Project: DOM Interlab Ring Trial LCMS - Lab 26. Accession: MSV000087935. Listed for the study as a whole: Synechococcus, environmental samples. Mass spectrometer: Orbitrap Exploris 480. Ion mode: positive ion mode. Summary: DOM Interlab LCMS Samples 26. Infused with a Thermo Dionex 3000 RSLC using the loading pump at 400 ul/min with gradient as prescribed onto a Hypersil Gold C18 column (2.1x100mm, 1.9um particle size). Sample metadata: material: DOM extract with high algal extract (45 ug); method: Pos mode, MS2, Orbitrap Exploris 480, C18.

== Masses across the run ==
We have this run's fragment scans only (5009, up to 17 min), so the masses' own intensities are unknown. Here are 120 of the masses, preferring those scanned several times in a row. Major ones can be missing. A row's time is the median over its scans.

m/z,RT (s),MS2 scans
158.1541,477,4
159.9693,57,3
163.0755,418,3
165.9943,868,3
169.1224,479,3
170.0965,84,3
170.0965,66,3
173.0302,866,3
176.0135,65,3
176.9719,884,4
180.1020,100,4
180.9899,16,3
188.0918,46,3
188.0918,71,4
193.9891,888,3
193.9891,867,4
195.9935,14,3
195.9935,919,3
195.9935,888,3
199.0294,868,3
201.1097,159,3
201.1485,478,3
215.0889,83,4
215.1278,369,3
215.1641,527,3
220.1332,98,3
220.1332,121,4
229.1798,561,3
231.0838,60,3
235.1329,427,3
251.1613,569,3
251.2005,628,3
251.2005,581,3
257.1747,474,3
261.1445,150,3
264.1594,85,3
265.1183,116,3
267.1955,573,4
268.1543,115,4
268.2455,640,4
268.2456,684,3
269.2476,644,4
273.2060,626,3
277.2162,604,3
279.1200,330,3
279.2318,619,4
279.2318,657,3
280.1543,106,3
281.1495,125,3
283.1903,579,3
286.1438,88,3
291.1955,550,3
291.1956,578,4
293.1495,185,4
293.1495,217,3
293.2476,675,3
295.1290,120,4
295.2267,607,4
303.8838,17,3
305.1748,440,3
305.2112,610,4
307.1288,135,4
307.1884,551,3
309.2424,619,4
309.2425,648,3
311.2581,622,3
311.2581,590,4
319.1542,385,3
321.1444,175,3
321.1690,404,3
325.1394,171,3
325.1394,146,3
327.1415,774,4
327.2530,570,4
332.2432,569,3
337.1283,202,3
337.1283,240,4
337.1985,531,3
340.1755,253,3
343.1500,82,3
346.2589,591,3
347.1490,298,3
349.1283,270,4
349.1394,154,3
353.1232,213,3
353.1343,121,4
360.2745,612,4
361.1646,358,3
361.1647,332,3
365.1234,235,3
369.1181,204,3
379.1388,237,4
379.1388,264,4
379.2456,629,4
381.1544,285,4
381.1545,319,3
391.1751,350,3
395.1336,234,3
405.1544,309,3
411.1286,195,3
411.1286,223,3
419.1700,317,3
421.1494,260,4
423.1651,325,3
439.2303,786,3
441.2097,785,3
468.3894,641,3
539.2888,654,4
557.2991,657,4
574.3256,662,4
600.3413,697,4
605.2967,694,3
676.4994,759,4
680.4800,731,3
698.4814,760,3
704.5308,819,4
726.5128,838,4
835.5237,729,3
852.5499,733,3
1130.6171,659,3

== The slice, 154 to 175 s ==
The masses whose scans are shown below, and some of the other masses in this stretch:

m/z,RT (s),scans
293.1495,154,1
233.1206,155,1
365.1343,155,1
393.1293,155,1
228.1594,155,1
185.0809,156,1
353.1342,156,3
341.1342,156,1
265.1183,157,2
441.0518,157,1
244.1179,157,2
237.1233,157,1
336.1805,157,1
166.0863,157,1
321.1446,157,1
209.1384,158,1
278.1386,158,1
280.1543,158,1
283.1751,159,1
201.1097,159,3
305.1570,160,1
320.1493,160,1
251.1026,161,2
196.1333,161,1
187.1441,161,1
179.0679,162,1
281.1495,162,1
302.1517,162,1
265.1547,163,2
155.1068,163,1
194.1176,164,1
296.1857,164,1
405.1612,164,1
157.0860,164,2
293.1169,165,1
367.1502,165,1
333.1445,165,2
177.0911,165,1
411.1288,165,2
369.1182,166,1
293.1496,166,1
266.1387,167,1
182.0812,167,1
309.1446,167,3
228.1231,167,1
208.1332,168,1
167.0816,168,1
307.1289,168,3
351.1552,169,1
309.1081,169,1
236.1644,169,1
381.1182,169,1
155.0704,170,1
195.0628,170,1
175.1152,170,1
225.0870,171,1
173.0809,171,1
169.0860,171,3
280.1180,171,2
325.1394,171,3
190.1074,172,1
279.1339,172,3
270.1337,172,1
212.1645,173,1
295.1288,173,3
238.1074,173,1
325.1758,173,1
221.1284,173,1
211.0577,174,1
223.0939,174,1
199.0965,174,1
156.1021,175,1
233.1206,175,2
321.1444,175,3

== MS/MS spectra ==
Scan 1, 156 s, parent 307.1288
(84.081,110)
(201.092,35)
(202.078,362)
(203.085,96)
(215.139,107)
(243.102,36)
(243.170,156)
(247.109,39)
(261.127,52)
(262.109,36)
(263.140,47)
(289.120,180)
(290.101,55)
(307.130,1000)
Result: Best ion formula, uncertain: C15H19N2O5+. This spectrum alone may not be enough to confirm it.

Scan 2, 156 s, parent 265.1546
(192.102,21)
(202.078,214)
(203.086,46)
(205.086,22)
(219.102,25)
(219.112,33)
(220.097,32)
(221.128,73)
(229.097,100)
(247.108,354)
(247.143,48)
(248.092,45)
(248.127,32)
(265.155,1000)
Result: Best ion formula, uncertain: C14H21N2O3+.

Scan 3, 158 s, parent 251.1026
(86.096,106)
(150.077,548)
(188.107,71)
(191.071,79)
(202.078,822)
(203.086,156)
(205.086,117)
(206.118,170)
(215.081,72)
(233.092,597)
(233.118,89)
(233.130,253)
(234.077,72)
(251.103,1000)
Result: Composition C12H15N2O4+; not identified further. This scan alone may not settle the call.

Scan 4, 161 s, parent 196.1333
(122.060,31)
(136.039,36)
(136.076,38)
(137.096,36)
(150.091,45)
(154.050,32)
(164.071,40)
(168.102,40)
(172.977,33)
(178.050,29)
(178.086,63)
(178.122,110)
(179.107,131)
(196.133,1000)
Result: Composition C11H18NO2+; not identified further.
Peak formulas, by exact mass: 122.060: C7H8NO+ (C4H10O lost); 136.076: C8H10NO+ (C3H8O lost); 137.096: C9H13O+ (C2H5NO lost); 150.091: C9H12NO+ (C2H6O lost); 168.102: C9H14NO2+ (C2H4 lost); 178.122: C11H16NO+ (H2O lost); 179.107: C11H15O2+ (NH3 lost); 196.133: C11H18NO2+ (precursor)

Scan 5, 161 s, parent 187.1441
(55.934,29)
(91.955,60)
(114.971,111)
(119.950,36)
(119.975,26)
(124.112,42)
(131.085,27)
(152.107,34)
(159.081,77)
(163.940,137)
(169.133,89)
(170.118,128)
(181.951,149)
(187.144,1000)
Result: Best ion formula, uncertain: C9H19N2O2+. This spectrum alone may not be enough to confirm it.

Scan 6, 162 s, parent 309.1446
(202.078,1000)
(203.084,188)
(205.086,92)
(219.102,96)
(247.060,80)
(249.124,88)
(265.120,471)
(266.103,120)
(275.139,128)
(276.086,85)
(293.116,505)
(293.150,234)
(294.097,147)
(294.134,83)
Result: Composition C15H21N2O5+; not identified further. This scan alone may not settle the call.

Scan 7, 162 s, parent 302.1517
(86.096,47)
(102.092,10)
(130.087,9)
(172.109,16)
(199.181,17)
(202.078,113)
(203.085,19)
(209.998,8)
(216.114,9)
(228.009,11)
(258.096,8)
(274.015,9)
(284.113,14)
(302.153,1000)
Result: Formula candidates: C14H25NO4P+, score 0.33. Low-mass fragments fit 102.092 C5H12NO+, 86.096 C5H12N+. Possible markers: 86.096 (leucine or isoleucine immonium).

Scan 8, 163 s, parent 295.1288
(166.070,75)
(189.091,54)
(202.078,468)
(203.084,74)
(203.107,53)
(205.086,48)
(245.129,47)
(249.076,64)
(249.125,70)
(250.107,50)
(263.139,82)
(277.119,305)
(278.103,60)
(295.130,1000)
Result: C14H19N2O5+; most likely C14H18N2O5 as [M+H]+. No structure assigned.

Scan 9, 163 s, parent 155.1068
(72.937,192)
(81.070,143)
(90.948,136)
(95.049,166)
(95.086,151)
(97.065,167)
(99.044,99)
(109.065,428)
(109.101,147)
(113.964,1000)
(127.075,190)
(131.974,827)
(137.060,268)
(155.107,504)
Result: C9H15O2+; most likely C9H14O2 as [M+H]+. No structure assigned.

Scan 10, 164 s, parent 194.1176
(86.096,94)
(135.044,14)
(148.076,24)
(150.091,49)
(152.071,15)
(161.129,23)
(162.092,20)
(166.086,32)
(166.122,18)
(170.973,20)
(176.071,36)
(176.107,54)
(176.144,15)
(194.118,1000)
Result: Composition C11H16NO2+; not identified further.
Peak formulas, by exact mass: 86.096: C5H12N+; 135.044: C8H7O2+ (C3H9N lost); 148.076: C9H10NO+ (C2H6O lost); 150.091: C9H12NO+ (C2H4O lost); 152.071: C8H10NO2+ (C3H6 lost); 162.092: C10H12NO+ (CH4O lost); 166.086: C9H12NO2+ (C2H4 lost); 166.122: C10H16NO+ (CO lost); 176.107: C11H14NO+ (H2O lost); 194.118: C11H16NO2+ (precursor)

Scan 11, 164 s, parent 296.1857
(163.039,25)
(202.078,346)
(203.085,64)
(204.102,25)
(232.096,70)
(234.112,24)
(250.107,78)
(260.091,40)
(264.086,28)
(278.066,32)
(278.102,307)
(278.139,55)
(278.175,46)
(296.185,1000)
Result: Best ion formula, uncertain: C16H26NO4+.

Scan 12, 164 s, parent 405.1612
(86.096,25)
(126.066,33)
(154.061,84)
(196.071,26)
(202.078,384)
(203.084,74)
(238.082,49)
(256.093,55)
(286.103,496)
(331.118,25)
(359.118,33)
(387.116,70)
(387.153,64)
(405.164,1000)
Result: Low-mass fragments fit 154.061 C6H8N3O2+, 126.066 C5H8N3O+, 86.096 C5H12N+.

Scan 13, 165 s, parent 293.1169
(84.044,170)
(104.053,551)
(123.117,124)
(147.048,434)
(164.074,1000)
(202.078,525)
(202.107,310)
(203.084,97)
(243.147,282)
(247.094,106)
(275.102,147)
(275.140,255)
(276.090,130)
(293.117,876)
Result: C11H21N2O5S+; most likely C11H20N2O5S as [M+H]+. No structure assigned. Class: Carboxylic acids and derivatives.
Peak formulas, by exact mass: 84.044: C4H6NO+; 104.053: C4H10NS+; 123.117: C9H15+; 147.048: C6H11O2S+; 164.074: C6H14NO2S+; 202.107: C9H16NO4+ (C2H5NOS lost); 276.090: C11H18NO5S+ (NH3 lost); 293.117: C11H21N2O5S+ (precursor)
Possible structures for C11H20N2O5S [M+H]+ (probability): 0.16 COC(=O)C(CCSC)NC(=O)CCC(N)C(=O)O (in silico); 0.84 something else

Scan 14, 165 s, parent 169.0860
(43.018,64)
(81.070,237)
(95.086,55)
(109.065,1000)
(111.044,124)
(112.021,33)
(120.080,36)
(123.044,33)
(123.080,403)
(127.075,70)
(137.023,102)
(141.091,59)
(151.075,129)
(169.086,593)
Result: Composition C9H13O3+; not identified further.
Peak formulas, by exact mass: 43.018: C2H3O+; 81.070: C6H9+ (C3H4O3 lost); 95.086: C7H11+ (C2H2O3 lost); 109.065: C7H9O+ (C2H4O2 lost); 111.044: C6H7O2+ (C3H6O lost); 127.075: C7H11O2+ (C2H2O lost); 141.091: C8H13O2+ (CO lost); 151.075: C9H11O2+ (H2O lost); 169.086: C9H13O3+ (precursor)

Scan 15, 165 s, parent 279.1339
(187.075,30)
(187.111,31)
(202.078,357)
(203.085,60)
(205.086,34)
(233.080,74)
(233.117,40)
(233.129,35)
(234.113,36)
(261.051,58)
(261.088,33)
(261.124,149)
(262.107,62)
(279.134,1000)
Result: Best ion formula, uncertain: C14H19N2O4+. This scan alone may not settle the call.

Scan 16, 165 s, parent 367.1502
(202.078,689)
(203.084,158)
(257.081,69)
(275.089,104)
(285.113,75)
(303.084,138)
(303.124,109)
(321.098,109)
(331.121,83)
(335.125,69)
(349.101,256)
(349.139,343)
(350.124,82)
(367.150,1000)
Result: Best ion formula, uncertain: C17H23N2O7+. This scan alone may not settle the call.
Peak formulas, by exact mass: 257.081: C15H13O4+; 349.139: C17H21N2O6+ (H2O lost); 350.124: C17H20NO7+ (NH3 lost); 367.150: C17H23N2O7+ (precursor)

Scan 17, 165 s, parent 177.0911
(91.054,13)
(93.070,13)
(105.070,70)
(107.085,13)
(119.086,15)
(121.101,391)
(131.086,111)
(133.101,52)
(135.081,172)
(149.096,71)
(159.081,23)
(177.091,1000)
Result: Composition C11H13O2+; not identified further.
Peak formulas, by exact mass: 105.070: C8H9+ (C3H4O2 lost); 131.086: C10H11+ (CH2O2 lost); 133.101: C10H13+ (CO2 lost); 135.081: C9H11O+ (C2H2O lost); 149.096: C10H13O+ (CO lost); 159.081: C11H11O+ (H2O lost); 177.091: C11H13O2+ (precursor)

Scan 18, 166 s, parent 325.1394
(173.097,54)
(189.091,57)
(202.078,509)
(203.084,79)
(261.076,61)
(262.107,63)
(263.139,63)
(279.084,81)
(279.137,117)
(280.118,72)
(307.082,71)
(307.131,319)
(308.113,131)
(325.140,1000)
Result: Composition C15H21N2O6+; not identified further. This scan alone may not settle the call.

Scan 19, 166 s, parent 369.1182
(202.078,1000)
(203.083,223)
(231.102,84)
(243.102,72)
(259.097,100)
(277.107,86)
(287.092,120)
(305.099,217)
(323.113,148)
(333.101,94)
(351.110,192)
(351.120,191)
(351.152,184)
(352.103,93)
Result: Best ion formula, uncertain: C17H21O9+.
Peak formulas, by exact mass: 231.102: C14H15O3+; 243.102: C15H15O3+; 259.097: C15H15O4+; 277.107: C15H17O5+ (C2H4O4 lost); 323.113: C16H19O7+ (CH2O2 lost)

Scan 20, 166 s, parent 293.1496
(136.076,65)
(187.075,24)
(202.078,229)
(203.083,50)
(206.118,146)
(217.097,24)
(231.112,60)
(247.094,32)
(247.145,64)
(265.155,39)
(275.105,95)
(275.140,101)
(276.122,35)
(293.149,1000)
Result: Best ion formula, uncertain: C15H21N2O4+. This scan alone may not settle the call.

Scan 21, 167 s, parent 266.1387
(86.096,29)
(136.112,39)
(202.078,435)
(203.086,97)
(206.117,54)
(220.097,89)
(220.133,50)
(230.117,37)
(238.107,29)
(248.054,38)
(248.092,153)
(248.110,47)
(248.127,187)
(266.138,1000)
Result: Composition C14H20NO4+; not identified further.

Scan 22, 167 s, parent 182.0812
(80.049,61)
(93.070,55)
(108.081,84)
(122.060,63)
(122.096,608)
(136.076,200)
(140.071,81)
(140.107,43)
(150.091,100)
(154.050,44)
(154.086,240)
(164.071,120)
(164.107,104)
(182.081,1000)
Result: Composition C9H12NO3+; not identified further.
Peak formulas, by exact mass: 80.049: C5H6N+; 93.070: C7H9+ (C2H3NO3 lost); 108.081: C7H10N+ (C2H2O3 lost); 122.060: C7H8NO+ (C2H4O2 lost); 136.076: C8H10NO+ (CH2O2 lost); 140.071: C7H10NO2+ (C2H2O lost); 154.050: C7H8NO3+ (C2H4 lost); 154.086: C8H12NO2+ (CO lost); 164.071: C9H10NO2+ (H2O lost); 182.081: C9H12NO3+ (precursor)

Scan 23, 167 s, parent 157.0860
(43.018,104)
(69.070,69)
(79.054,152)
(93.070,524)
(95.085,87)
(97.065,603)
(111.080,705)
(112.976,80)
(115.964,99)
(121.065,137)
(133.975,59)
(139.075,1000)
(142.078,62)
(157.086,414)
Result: C8H13O3+; most likely C8H12O3 as [M+H]+. No structure assigned.
Peak formulas, by exact mass: 43.018: C2H3O+; 69.070: C5H9+ (C3H4O3 lost); 79.054: C6H7+ (C2H6O3 lost); 93.070: C7H9+ (CH2O2 + H2O lost); 95.085: C7H11+ (CH2O3 lost); 97.065: C6H9O+ (C2H4O2 lost); 111.080: C7H11O+ (CH2O2 lost); 121.065: C8H9O+ (2 H2O lost); 139.075: C8H11O2+ (H2O lost); 157.086: C8H13O3+ (precursor)
Possible structures for C8H12O3 [M+H]+ (probability): 0.16 5-(3-oxobutyl)oxolan-2-one, CC(=O)CCC1CCC(=O)O1; 0.06 6-(2-oxopropyl)oxan-2-one, CC(=O)CC1CCCC(=O)O1; 0.78 something else

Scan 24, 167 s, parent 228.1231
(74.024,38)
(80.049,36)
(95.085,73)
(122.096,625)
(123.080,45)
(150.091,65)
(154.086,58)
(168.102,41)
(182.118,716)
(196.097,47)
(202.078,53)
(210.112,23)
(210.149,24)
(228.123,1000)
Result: C11H18NO4+; most likely C11H17NO4 as [M+H]+. No structure assigned. Class: Carboxylic acids and derivatives.
Peak formulas, by exact mass: 74.024: C2H4NO2+; 80.049: C5H6N+; 95.085: C7H11+; 122.096: C8H12N+; 150.091: C9H12NO+ (C2H6O3 lost); 154.086: C8H12NO2+ (C3H6O2 lost); 168.102: C9H14NO2+ (C2H4O2 lost); 182.118: C10H16NO2+ (CH2O2 lost); 196.097: C10H14NO3+ (CH4O lost); 228.123: C11H18NO4+ (precursor)
Possible structures for C11H17NO4 [M+H]+ (probability): 0.15 C=C(C)C1CNC(C(=O)O)C1CC(=O)OC (in silico); 0.85 something else

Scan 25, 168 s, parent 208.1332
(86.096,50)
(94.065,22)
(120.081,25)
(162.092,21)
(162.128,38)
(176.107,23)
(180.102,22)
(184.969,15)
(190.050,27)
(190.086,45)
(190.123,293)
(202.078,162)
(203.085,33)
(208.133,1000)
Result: Composition C12H18NO2+; not identified further.
Peak formulas, by exact mass: 86.096: C5H12N+; 94.065: C6H8N+; 120.081: C8H10N+ (C4H8O2 lost); 162.092: C10H12NO+ (C2H6O lost); 162.128: C11H16N+ (CH2O2 lost); 176.107: C11H14NO+ (CH4O lost); 180.102: C10H14NO2+ (C2H4 lost); 190.123: C12H16NO+ (H2O lost); 208.133: C12H18NO2+ (precursor)

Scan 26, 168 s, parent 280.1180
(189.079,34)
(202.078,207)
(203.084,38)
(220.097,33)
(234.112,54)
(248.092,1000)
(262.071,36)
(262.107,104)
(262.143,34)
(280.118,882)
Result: Best ion formula, uncertain: C14H18NO5+.
Peak formulas, by exact mass: 234.112: C13H16NO3+ (CH2O2 lost); 248.092: C13H14NO4+ (CH4O lost); 262.107: C14H16NO4+ (H2O lost); 280.118: C14H18NO5+ (precursor)

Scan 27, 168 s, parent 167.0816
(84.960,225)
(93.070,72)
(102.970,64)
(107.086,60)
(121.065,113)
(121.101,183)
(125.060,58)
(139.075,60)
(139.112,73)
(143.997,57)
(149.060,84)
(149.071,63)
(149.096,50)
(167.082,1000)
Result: Best ion formula, uncertain: C8H11N2O2+.

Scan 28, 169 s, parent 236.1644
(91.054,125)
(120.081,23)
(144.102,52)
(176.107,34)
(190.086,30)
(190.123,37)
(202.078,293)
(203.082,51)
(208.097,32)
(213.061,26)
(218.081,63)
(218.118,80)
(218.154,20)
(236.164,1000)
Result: Best ion formula, uncertain: C14H22NO2+. This spectrum alone may not be enough to confirm it.

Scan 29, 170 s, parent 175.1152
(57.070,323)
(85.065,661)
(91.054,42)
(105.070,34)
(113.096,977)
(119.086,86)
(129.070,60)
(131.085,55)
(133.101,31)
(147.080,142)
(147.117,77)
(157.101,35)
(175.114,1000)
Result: Best ion formula, uncertain: C9H19OS+. This spectrum alone may not be enough to confirm it.
Peak formulas, by exact mass: 57.070: C4H9+; 85.065: C5H9O+ (C4H10S lost); 113.096: C7H13O+ (C2H6S lost); 175.114: C9H19OS+ (precursor)
Possible structures for C9H19OS [M]+ (probability): 0.08 CCCCC(=O)CC[S+](C)C (in silico); 0.05 CC(C)CC(=O)CC[S+](C)C (in silico); 0.87 something else

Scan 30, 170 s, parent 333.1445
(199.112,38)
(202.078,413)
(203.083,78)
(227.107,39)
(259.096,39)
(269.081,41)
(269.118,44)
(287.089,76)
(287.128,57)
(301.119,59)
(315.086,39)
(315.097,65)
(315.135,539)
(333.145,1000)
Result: Best ion formula, uncertain: C17H21N2O5+.

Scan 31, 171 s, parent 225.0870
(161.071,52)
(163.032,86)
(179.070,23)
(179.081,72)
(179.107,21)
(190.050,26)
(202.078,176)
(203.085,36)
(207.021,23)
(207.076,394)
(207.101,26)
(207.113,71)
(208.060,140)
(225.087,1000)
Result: Best ion formula, uncertain: C10H13N2O4+. This spectrum alone may not be enough to confirm it.
Peak formulas, by exact mass: 161.071: C9H9N2O+ (CH2O2 + H2O lost); 179.081: C9H11N2O2+ (CH2O2 lost); 190.050: C10H8NO3+ (H2O + NH3 lost); 207.076: C10H11N2O3+ (H2O lost); 208.060: C10H10NO4+ (NH3 lost); 225.087: C10H13N2O4+ (precursor)

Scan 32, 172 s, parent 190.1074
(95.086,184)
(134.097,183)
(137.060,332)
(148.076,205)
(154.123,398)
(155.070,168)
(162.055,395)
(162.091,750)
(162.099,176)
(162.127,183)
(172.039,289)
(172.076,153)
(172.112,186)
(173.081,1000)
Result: Composition C8H16NO4+; not identified further.

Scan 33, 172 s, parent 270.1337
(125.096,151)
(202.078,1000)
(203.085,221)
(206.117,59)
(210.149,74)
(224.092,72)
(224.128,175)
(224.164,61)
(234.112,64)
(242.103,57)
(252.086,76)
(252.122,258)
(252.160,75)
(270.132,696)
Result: Best ion formula, uncertain: C13H20NO5+. Another ion of the same compound would help confirm this.

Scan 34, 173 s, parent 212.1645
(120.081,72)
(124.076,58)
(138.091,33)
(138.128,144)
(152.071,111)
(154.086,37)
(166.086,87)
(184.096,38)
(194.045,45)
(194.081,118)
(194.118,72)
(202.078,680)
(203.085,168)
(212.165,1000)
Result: Best ion formula, uncertain: C12H22NO2+.

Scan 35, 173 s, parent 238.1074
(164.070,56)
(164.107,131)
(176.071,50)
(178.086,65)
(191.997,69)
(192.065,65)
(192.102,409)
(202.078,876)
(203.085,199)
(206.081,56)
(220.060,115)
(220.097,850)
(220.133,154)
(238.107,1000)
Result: Composition C12H16NO4+; not identified further.
Peak formulas, by exact mass: 164.070: C9H10NO2+ (C3H6O2 lost); 164.107: C10H14NO+ (C2H2O3 lost); 176.071: C10H10NO2+ (C2H6O2 lost); 178.086: C10H12NO2+ (C2H4O2 lost); 192.065: C10H10NO3+ (C2H6O lost); 192.102: C11H14NO2+ (CH2O2 lost); 206.081: C11H12NO3+ (CH4O lost); 220.097: C12H14NO3+ (H2O lost); 238.107: C12H16NO4+ (precursor)

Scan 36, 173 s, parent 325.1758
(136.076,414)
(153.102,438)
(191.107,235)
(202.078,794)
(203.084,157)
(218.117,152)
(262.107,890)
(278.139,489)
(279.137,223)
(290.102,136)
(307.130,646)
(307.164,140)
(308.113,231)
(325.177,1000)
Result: Reads as calcium adduct ion (CaC10H29N4O5+).

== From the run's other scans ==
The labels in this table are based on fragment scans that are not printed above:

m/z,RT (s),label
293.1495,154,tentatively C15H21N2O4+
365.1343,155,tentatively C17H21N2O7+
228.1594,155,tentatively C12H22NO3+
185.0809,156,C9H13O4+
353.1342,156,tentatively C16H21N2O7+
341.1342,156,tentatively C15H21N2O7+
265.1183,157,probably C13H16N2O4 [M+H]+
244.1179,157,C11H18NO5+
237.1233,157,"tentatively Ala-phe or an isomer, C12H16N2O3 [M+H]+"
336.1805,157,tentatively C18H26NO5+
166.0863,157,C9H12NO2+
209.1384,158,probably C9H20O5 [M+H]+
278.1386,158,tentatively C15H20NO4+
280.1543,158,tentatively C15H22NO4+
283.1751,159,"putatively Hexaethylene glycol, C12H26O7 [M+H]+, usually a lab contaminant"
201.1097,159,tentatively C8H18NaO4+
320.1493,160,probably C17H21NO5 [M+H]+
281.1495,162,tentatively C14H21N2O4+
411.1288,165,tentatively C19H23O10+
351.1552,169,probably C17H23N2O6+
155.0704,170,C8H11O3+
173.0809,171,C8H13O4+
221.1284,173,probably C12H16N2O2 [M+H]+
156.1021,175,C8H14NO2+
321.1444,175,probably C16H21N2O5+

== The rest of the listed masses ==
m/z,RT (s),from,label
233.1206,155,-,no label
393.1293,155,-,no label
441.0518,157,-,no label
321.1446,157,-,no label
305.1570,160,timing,"probably [M+Na]+ of the molecule that gives 283.1751 (putatively Hexaethylene glycol), usually a lab contaminant"
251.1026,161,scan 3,probably C12H15N2O4+
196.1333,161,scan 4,C11H18NO2+
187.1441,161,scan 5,tentatively C9H19N2O2+
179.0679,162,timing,probably [M+Na]+ of the molecule that gives 157.0860 (C8H12O3)
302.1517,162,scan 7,no label
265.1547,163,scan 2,tentatively C14H21N2O3+
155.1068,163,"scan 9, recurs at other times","probably C9H14O2 [M+H]+ (perhaps background, or a peak's tail)"
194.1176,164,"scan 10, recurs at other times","C11H16NO2+ (perhaps background, or a peak's tail)"
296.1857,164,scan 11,tentatively C16H26NO4+
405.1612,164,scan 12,no label
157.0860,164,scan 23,probably C8H12O3 [M+H]+
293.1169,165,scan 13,probably C11H20N2O5S [M+H]+
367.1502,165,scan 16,tentatively C17H23N2O7+
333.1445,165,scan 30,tentatively C17H21N2O5+
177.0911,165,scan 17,C11H13O2+
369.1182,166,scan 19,tentatively C17H21O9+
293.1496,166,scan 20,tentatively C15H21N2O4+
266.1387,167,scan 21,probably C14H20NO4+
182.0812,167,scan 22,C9H12NO3+
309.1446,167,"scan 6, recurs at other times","probably C15H21N2O5+ (perhaps background, or a peak's tail)"
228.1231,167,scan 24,probably C11H17NO4 [M+H]+
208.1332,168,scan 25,C12H18NO2+
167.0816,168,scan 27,tentatively C8H11N2O2+
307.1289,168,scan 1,tentatively C15H19N2O5+
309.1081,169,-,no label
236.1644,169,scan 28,tentatively C14H22NO2+
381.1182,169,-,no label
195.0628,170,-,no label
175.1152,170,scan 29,tentatively C9H19OS+
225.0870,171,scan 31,tentatively C10H13N2O4+
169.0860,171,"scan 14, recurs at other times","C9H13O3+ (perhaps background, or a peak's tail)"
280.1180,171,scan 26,tentatively C14H18NO5+
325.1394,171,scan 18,probably C15H21N2O6+
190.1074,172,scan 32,probably C8H16NO4+
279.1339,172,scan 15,tentatively C14H19N2O4+
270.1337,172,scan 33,tentatively C13H20NO5+
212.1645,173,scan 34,tentatively C12H22NO2+
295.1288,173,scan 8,probably C14H18N2O5 [M+H]+
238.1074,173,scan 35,C12H16NO4+
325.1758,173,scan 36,probably a calcium adduct ion
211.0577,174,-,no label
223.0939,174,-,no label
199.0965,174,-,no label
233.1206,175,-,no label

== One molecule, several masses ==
- At 159 s, 2 masses probably come from one molecule, putatively Hexaethylene glycol (C12H26O7), usually a lab contaminant: 283.1751 [M+H]+ and 305.1570 [M+Na]+.
- At 164 s, 2 masses probably come from one molecule, C8H12O3: 157.0860 [M+H]+ and 179.0679 [M+Na]+.